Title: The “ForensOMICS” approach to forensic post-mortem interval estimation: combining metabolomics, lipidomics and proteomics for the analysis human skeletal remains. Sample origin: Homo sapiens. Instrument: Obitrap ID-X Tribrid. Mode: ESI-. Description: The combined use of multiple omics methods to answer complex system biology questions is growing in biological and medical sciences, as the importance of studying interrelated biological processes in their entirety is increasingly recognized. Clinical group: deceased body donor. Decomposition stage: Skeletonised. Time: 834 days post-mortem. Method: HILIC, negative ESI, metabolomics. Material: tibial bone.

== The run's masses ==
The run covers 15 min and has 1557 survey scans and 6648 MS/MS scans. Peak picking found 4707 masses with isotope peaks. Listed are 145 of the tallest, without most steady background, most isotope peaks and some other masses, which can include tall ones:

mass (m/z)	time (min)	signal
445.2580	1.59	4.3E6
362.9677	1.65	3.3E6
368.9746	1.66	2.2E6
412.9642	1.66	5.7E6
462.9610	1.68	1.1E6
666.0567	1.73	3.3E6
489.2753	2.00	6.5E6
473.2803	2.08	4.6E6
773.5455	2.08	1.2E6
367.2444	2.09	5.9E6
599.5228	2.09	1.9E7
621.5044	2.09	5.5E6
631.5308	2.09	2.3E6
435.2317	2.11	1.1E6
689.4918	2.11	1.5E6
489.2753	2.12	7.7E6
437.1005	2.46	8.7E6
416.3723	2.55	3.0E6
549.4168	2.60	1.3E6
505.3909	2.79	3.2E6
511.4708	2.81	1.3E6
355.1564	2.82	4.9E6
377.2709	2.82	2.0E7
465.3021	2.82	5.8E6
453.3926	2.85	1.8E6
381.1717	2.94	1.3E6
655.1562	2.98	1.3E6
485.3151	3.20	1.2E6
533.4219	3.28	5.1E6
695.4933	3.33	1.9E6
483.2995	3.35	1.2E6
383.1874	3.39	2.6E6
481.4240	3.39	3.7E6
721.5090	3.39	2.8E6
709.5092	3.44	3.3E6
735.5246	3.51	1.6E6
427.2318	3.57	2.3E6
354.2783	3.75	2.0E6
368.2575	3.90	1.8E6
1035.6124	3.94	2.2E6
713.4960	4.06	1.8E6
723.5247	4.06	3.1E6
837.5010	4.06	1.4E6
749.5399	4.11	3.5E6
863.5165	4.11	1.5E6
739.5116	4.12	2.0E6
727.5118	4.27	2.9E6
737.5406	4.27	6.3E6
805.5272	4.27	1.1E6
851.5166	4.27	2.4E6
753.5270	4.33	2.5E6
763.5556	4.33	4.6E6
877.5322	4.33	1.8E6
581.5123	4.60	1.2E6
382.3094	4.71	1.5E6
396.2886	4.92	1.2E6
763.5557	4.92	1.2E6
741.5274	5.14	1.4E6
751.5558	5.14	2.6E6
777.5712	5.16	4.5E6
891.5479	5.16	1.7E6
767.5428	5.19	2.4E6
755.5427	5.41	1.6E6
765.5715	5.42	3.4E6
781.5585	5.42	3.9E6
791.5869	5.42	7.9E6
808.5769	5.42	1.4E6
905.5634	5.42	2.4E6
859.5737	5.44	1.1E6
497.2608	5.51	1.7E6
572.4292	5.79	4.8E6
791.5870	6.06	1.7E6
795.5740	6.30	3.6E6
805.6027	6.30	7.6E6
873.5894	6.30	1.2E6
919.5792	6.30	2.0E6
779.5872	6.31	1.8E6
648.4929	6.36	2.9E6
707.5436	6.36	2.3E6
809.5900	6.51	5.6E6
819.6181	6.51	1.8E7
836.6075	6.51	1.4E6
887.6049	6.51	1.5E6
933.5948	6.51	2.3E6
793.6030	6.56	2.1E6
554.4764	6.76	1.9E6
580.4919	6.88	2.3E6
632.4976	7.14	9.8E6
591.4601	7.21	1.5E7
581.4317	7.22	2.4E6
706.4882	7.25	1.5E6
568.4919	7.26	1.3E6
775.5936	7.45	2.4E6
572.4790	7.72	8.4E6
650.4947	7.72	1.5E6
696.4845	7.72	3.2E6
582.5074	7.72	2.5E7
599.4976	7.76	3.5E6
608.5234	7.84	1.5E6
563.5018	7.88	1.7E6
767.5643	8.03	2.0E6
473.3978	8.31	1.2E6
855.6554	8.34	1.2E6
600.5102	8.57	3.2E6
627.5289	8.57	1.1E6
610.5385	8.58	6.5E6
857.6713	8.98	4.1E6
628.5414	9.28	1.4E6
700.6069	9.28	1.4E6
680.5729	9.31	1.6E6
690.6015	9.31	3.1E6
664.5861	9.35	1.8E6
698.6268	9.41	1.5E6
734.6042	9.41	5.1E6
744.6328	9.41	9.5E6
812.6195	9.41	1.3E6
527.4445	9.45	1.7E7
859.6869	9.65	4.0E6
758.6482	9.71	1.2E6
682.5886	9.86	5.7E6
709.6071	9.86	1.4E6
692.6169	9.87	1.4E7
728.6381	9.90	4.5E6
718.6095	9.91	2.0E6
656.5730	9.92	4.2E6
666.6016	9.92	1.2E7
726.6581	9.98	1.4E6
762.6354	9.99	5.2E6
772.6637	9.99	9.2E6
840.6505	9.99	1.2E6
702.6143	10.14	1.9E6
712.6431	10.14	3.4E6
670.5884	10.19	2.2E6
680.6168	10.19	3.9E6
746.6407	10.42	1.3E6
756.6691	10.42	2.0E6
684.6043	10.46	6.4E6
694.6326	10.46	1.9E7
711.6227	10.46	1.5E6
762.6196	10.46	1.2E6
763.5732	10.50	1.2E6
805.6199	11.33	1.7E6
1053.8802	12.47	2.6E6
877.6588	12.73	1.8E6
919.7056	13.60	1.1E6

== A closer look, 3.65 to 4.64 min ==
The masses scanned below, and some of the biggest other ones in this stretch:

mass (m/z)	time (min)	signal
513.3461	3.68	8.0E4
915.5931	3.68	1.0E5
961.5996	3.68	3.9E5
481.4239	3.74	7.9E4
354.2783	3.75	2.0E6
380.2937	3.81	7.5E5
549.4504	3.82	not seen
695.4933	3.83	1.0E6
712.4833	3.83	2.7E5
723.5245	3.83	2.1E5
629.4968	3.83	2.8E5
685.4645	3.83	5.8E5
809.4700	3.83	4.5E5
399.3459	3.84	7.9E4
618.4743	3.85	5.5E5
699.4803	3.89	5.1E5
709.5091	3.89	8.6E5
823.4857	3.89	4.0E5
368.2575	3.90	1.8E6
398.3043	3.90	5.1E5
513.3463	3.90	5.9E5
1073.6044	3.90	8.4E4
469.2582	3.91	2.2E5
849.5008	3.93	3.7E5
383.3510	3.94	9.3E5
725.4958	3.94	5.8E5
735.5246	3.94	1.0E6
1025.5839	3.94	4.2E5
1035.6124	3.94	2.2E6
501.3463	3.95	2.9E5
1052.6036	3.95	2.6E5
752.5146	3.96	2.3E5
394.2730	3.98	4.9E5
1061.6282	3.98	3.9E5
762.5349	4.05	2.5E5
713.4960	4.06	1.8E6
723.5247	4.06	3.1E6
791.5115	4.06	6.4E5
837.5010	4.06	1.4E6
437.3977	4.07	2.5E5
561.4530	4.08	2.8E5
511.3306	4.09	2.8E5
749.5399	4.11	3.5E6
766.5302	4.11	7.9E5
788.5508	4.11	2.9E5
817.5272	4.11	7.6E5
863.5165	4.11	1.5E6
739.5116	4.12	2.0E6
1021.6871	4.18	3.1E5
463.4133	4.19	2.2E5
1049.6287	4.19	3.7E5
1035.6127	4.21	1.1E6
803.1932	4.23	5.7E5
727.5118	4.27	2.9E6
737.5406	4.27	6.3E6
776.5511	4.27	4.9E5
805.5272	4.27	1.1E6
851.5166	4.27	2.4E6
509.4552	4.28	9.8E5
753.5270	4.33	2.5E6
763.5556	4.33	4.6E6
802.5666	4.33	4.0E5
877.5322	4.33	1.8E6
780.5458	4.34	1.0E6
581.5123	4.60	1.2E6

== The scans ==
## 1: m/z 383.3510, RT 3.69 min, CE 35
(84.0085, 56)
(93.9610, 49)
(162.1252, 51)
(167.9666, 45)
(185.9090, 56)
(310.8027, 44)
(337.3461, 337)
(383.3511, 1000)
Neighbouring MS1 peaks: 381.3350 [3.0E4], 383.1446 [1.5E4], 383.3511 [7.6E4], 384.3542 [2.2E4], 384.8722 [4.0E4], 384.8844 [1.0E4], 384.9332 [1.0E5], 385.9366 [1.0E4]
The ion is C24H47O3-. This scan alone may not settle the call.
Annotated peaks:
- m/z 383.3511 C24H47O3- precursor
- m/z 337.3461 C23H45O-

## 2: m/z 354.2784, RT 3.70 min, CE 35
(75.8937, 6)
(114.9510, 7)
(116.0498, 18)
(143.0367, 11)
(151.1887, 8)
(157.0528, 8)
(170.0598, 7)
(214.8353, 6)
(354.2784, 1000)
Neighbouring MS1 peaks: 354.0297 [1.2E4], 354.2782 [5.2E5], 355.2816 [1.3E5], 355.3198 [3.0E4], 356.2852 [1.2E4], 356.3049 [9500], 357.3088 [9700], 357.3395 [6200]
Likely formula C24H37NO ([M-H]-, ion C24H36NO-).
Annotated peaks:
- m/z 354.2784 C24H36NO- precursor
- m/z 170.0598 C11H8NO-
- m/z 116.0498 C8H6N-

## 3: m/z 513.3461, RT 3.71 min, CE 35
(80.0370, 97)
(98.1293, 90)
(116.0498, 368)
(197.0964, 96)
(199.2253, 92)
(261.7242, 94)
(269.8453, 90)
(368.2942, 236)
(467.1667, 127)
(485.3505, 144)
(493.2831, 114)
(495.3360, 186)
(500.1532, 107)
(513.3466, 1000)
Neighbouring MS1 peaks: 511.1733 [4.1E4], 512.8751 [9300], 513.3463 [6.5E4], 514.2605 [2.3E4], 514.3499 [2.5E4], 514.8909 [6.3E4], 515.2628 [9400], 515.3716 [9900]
Losses from the precursor: H2O to 495.3360, CO to 485.3505. Tentative formulas, best first: C34H45N2O2- 0.27. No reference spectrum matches.

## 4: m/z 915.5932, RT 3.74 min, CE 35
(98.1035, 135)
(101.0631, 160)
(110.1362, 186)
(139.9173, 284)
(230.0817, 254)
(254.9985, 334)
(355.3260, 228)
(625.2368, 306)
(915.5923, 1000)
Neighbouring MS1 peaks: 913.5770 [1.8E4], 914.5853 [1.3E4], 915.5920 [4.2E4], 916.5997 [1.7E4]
Tentative composition C56H83O10-. This ion alone may not settle the call. Much of the strong signal is not assigned to this ion.

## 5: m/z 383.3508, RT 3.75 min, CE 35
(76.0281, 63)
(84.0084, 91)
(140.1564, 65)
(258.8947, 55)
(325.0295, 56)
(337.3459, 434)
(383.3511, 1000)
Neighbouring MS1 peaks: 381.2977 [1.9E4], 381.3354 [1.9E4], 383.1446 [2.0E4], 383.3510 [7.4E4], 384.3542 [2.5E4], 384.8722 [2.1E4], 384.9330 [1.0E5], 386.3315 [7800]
The ion is C24H47O3-. This scan alone may not settle the call.
Annotated peaks:
- m/z 383.3511 C24H47O3- precursor
- m/z 337.3459 C23H45O-

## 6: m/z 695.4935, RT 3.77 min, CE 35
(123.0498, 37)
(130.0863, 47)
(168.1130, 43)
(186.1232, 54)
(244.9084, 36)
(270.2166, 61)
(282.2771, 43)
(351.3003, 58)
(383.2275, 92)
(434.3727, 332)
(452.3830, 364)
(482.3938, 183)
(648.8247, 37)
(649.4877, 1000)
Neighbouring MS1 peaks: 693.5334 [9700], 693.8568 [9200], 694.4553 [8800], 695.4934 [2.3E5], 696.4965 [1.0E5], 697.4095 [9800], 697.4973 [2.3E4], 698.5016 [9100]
Tentative composition C37H67N4O8-.
Annotated peaks:
- m/z 649.4877 C36H65N4O6-
- m/z 452.3830 C26H50N3O3-
- m/z 434.3727 C26H48N3O2-
- m/z 383.2275 C18H31N4O5-
- m/z 351.3003 C21H39N2O2-
- m/z 282.2771 C18H36NO-
- m/z 270.2166 C14H28N3O2-
- m/z 186.1232 C8H16N3O2-
- m/z 168.1130 C8H14N3O-
- m/z 130.0863 C6H12NO2-

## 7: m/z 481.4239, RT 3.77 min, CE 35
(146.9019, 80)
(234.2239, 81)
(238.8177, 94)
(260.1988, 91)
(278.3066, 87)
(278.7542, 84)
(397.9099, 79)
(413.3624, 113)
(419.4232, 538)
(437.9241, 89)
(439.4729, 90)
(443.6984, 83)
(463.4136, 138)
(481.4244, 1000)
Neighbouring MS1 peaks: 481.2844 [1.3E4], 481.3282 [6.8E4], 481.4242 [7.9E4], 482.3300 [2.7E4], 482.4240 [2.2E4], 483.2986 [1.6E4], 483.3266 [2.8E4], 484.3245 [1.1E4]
Likely formula C30H58O4 ([M-H]-, ion C30H57O4-). Likely class: Fatty Acyls. This scan alone may not settle the call. The spectrum may be mixed.
Annotated peaks:
- m/z 481.4244 C30H57O4- precursor
- m/z 463.4136 C30H55O3-
- m/z 419.4232 C29H55O-
- m/z 413.3624 C25H49O4-

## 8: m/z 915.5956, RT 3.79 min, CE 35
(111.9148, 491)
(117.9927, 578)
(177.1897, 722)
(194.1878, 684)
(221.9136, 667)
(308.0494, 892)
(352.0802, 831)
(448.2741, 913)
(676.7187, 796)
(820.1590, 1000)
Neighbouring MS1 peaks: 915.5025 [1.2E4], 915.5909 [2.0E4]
Tentative composition C56H83O10-. This ion alone may not settle the call. Much of the strong signal is not assigned to this ion.

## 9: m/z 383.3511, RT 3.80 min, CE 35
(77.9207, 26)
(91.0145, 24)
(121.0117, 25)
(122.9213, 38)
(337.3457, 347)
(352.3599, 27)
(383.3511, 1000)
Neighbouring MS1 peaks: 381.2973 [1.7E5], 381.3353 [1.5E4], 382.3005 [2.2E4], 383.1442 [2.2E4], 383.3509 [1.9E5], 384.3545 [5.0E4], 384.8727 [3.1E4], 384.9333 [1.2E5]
Tentative composition C24H47O3-.
Annotated peaks:
- m/z 383.3511 C24H47O3- precursor
- m/z 337.3457 C23H45O-

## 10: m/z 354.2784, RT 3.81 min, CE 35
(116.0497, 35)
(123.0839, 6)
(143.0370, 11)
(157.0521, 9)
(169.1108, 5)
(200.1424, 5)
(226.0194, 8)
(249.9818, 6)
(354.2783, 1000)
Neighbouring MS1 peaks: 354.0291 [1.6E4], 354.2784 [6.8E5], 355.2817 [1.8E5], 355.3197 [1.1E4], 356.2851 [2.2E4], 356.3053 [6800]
Likely formula C24H37NO ([M-H]-, ion C24H36NO-).
Annotated peaks:
- m/z 354.2783 C24H36NO- precursor
- m/z 200.1424 C14H18N-
- m/z 116.0497 C8H6N-

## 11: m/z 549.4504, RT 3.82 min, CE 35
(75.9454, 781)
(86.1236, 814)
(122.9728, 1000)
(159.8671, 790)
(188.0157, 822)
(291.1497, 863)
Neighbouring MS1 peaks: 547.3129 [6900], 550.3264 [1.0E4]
The ion is C34H61O5-. This scan alone may not settle the call. Much of the strong signal is not assigned to this ion.

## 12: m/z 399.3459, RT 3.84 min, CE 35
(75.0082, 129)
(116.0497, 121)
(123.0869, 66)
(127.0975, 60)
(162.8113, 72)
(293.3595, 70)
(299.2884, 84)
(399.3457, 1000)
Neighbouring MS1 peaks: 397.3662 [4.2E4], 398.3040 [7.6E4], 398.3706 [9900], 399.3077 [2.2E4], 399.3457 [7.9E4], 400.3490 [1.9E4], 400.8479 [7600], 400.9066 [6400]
The ion is C24H47O4-. This scan alone may not settle the call.

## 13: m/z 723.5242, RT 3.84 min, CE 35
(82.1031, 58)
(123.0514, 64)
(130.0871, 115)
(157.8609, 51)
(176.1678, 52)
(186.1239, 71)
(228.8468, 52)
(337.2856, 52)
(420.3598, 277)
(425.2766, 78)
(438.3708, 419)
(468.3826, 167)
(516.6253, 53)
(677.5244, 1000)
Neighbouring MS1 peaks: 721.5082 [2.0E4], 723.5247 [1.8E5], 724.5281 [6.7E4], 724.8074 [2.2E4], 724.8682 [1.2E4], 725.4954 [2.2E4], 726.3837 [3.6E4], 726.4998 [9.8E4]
Tentative formulas, best first: C39H71N4O8- 0.08. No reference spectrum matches.

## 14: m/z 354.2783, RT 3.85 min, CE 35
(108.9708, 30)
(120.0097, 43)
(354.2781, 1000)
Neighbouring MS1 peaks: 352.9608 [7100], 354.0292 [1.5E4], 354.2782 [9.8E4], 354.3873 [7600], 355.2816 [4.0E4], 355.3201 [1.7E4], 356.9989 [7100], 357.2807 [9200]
The ion is C24H36NO-. This scan alone may not settle the call.

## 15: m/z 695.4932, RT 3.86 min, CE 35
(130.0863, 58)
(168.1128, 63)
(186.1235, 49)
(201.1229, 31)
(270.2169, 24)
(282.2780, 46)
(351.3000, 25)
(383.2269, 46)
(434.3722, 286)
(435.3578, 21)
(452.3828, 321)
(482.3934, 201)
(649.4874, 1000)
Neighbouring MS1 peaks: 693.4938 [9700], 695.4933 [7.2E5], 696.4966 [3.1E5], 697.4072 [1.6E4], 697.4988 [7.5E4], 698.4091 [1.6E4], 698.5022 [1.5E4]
Tentative composition C37H67N4O8-.
Annotated peaks:
- m/z 649.4874 C36H65N4O6-
- m/z 482.3934 C27H52N3O4-
- m/z 452.3828 C26H50N3O3-
- m/z 434.3722 C26H48N3O2-
- m/z 383.2269 C18H31N4O5-
- m/z 282.2780 C18H36NO-
- m/z 186.1235 C8H16N3O2-
- m/z 168.1128 C8H14N3O-
- m/z 130.0863 C6H12NO2-

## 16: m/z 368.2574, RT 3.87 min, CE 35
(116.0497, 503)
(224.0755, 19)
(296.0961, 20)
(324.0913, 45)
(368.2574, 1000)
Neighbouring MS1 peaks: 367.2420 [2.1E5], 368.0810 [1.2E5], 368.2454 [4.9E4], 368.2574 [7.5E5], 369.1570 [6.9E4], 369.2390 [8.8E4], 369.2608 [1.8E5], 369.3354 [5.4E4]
Tentative composition C24H34NO2-.
Annotated peaks:
- m/z 368.2574 C24H34NO2- precursor
- m/z 116.0497 C8H6N-

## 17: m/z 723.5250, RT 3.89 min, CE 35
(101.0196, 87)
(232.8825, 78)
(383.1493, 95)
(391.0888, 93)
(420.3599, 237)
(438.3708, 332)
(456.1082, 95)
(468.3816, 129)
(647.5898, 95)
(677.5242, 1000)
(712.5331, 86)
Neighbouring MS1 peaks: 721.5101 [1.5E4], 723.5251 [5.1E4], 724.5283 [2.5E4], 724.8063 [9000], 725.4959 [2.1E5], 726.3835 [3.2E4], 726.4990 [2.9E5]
Tentative formulas, best first: C39H71N4O8- 0.11. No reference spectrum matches.

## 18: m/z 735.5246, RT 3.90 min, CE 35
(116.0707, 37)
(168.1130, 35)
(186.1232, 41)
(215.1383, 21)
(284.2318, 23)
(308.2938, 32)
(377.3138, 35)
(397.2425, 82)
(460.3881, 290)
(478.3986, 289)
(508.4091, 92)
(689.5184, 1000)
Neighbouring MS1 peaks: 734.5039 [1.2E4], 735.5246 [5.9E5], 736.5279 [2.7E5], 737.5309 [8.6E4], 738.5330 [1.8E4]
Losses from the precursor: CH2O2 to 689.5184. Tentative formulas, best first: C40H71N4O8- 0.11. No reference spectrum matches.

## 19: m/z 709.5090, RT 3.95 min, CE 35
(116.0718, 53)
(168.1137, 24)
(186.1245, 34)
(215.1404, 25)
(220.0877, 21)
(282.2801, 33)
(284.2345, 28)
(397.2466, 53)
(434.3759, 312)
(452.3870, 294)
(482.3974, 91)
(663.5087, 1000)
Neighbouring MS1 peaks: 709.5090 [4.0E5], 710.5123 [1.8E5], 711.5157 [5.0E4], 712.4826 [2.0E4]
Tentative formulas, best first: C38H69N4O8- 0.09. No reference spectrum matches.

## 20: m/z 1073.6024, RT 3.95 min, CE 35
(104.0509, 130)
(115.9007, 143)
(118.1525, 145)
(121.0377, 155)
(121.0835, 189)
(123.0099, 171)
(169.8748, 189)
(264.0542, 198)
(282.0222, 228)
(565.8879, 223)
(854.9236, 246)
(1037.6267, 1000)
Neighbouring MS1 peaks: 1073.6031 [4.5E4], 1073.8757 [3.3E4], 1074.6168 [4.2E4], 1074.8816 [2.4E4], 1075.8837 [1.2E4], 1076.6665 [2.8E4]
Losses from the precursor: HCl to 1037.6267. No confident formula. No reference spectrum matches.

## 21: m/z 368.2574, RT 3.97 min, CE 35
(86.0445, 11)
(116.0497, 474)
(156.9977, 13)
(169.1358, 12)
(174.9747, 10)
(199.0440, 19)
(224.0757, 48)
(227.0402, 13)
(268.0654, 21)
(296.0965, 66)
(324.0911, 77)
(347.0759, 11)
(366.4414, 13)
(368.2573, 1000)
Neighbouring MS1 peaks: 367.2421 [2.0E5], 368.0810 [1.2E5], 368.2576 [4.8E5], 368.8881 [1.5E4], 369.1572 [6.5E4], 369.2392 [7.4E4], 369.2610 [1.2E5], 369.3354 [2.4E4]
Tentative composition C24H34NO2-.
Annotated peaks:
- m/z 368.2573 C24H34NO2- precursor
- m/z 116.0497 C8H6N-

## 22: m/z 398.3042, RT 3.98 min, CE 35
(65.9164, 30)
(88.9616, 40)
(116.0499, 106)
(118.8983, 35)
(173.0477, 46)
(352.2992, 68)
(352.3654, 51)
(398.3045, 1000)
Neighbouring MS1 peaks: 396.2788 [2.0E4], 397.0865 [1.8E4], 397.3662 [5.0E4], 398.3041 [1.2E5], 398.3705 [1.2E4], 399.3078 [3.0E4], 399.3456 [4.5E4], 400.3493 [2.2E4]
Tentative composition C26H40NO2-.
Annotated peaks:
- m/z 398.3045 C26H40NO2- precursor
- m/z 352.2992 C25H38N-
- m/z 116.0499 C8H6N-

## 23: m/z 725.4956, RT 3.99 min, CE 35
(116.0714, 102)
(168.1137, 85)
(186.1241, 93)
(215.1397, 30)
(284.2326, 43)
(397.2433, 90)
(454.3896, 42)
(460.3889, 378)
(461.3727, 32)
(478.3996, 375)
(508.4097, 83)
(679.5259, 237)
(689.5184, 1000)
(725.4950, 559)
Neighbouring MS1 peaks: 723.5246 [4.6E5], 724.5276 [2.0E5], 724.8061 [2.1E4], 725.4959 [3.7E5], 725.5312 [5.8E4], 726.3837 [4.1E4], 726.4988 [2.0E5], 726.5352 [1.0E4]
Losses from the precursor: HCl to 689.5184. No confident formula. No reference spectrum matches.

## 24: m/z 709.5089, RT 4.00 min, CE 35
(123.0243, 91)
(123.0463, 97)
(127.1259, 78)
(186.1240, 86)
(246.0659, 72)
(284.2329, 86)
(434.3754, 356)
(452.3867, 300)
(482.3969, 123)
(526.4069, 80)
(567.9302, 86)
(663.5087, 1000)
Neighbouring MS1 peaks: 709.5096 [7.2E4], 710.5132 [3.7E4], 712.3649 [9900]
Tentative formulas, best first: C38H69N4O8- 0.09. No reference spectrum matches.

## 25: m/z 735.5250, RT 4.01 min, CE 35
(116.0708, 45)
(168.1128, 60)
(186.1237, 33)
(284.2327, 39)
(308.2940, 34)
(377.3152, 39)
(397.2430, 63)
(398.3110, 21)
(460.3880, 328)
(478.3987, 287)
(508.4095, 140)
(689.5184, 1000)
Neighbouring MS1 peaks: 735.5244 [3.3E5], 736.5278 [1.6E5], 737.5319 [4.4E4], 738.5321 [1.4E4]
Losses from the precursor: CH2O2 to 689.5184. Tentative formulas, best first: C40H71N4O8- 0.16. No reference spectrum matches.

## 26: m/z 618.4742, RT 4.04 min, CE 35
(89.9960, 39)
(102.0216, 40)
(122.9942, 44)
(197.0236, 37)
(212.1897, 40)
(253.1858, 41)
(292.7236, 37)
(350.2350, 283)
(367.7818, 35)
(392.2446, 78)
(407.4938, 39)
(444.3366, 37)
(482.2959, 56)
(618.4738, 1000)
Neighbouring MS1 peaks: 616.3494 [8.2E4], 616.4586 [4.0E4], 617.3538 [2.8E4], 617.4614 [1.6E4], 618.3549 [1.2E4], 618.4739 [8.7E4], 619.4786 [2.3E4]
Tentative composition C34H68NO6S-. Likely class: Fatty Acyls. This scan alone may not settle the call.
Annotated peaks:
- m/z 618.4738 C34H68NO6S- precursor
- m/z 392.2446 C19H38NO5S-
- m/z 350.2350 C17H36NO4S-

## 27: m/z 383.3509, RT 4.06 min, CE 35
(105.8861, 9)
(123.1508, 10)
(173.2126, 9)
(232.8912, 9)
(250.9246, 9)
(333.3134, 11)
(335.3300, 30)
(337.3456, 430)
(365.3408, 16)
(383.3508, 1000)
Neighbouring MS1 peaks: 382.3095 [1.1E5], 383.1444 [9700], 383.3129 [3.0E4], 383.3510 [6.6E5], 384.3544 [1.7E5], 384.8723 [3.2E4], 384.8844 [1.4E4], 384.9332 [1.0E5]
The ion is C24H47O3-. Likely class: Fatty Acyls. This scan alone may not settle the call.
Annotated peaks:
- m/z 383.3508 C24H47O3- precursor
- m/z 337.3456 C23H45O-
- m/z 335.3300 C23H43O-

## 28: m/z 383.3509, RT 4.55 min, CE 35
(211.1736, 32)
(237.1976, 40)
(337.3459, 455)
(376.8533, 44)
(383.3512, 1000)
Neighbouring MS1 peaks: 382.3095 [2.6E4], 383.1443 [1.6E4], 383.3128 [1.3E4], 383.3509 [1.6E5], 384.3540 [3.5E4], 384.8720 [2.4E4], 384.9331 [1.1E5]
Tentative composition C24H47O3-. Likely class: Fatty Acyls.
Annotated peaks:
- m/z 383.3512 C24H47O3- precursor
- m/z 337.3459 C23H45O-

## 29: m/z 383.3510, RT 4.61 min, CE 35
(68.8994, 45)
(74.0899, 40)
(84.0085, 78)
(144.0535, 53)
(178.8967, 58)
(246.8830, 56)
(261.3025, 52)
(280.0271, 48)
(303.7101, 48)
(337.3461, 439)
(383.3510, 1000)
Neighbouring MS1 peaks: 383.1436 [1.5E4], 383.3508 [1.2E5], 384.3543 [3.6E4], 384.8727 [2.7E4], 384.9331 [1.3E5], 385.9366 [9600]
The ion is C24H47O3-. Likely class: Fatty Acyls. This scan alone may not settle the call.
Annotated peaks:
- m/z 383.3510 C24H47O3- precursor
- m/z 337.3461 C23H45O-

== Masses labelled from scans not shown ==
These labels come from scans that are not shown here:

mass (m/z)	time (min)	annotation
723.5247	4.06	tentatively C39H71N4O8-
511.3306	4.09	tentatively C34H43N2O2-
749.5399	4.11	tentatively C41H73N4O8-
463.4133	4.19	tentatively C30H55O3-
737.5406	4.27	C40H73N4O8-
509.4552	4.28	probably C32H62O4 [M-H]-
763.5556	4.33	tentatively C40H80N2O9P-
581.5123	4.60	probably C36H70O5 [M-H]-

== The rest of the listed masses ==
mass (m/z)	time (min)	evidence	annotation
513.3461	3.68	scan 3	not assigned
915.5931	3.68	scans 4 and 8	tentatively C56H83O10- (the spectrum may be mixed)
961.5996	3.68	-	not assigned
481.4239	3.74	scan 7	probably C30H58O4 [M-H]- (the spectrum may be mixed)
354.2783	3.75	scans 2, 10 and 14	probably C24H37NO [M-H]-
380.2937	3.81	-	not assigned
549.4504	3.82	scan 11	probably C34H61O5- (the spectrum may be mixed) (not in the survey scan, so doubtful)
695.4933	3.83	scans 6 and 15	tentatively C37H67N4O8-, which with 685.4645 and 712.4833 fits [M+HCOO]- of C36H66N4O6
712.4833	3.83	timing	probably [M+NO3]- of the molecule that gives 695.4933 (tentatively C36H66N4O6)
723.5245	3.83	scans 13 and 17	not assigned
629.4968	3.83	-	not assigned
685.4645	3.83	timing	probably [M+Cl]- of the molecule that gives 695.4933 (tentatively C36H66N4O6)
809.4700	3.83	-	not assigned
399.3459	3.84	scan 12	probably C24H47O4-
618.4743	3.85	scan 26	tentatively C34H68NO6S-
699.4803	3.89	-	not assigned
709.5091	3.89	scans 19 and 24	not assigned
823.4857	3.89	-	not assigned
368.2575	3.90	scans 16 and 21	tentatively C24H34NO2-
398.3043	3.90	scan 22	tentatively C26H40NO2-
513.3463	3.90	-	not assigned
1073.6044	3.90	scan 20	not assigned
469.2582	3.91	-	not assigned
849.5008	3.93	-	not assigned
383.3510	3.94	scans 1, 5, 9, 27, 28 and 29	probably C24H47O3-
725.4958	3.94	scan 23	not assigned
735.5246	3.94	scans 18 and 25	not assigned
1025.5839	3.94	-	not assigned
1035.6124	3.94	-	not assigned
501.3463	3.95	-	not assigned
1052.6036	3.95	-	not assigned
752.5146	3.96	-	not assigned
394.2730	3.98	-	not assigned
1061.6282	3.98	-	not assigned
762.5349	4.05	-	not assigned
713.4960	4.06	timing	probably [M+Cl]- of the molecule that gives 723.5247 (tentatively C38H70N4O6)
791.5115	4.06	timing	probably [M+HCOO+HCOONa]- of the molecule that gives 723.5247 (tentatively C38H70N4O6)
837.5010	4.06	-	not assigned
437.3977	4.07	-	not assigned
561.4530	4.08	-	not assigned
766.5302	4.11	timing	probably [M+NO3]- of the molecule that gives 749.5399 (tentatively C40H72N4O6)
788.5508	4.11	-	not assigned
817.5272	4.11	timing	probably [M+HCOO+HCOONa]- of the molecule that gives 749.5399 (tentatively C40H72N4O6)
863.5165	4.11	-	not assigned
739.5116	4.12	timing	probably [M+Cl]- of the molecule that gives 749.5399 (tentatively C40H72N4O6)
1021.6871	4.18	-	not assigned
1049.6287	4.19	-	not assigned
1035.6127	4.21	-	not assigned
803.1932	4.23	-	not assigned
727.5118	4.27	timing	probably [M+Cl]- of the molecule that gives 737.5406 (C39H72N4O6)
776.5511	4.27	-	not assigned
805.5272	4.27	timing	probably [M+HCOO+HCOONa]- of the molecule that gives 737.5406 (C39H72N4O6)
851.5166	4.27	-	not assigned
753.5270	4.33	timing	probably [M+Cl]- of the molecule that gives 763.5556 (tentatively C39H79N2O7P)
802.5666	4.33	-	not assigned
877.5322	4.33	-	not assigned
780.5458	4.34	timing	probably [M+NO3]- of the molecule that gives 763.5556 (tentatively C39H79N2O7P)

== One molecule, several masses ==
- At 3.83 min, 3 masses probably come from one molecule, C36H66N4O6: 695.4933 [M+HCOO]-, 685.4645 [M+Cl]- and 712.4833 [M+NO3]-.
- At 4.06 min, 3 masses probably come from one molecule, C38H70N4O6: 723.5247 [M+HCOO]-, 713.4960 [M+Cl]- and 791.5115 [M+HCOO+HCOONa]-.
- At 4.11 min, 4 masses probably come from one molecule, C40H72N4O6: 749.5399 [M+HCOO]-, 739.5116 [M+Cl]-, 766.5302 [M+NO3]- and 817.5272 [M+HCOO+HCOONa]-.
- At 4.27 min, 3 masses probably come from one molecule, C39H72N4O6: 737.5406 [M+HCOO]-, 727.5118 [M+Cl]- and 805.5272 [M+HCOO+HCOONa]-.
- At 4.33 min, 3 masses probably come from one molecule, C39H79N2O7P: 763.5556 [M+HCOO]-, 753.5270 [M+Cl]- and 780.5458 [M+NO3]-.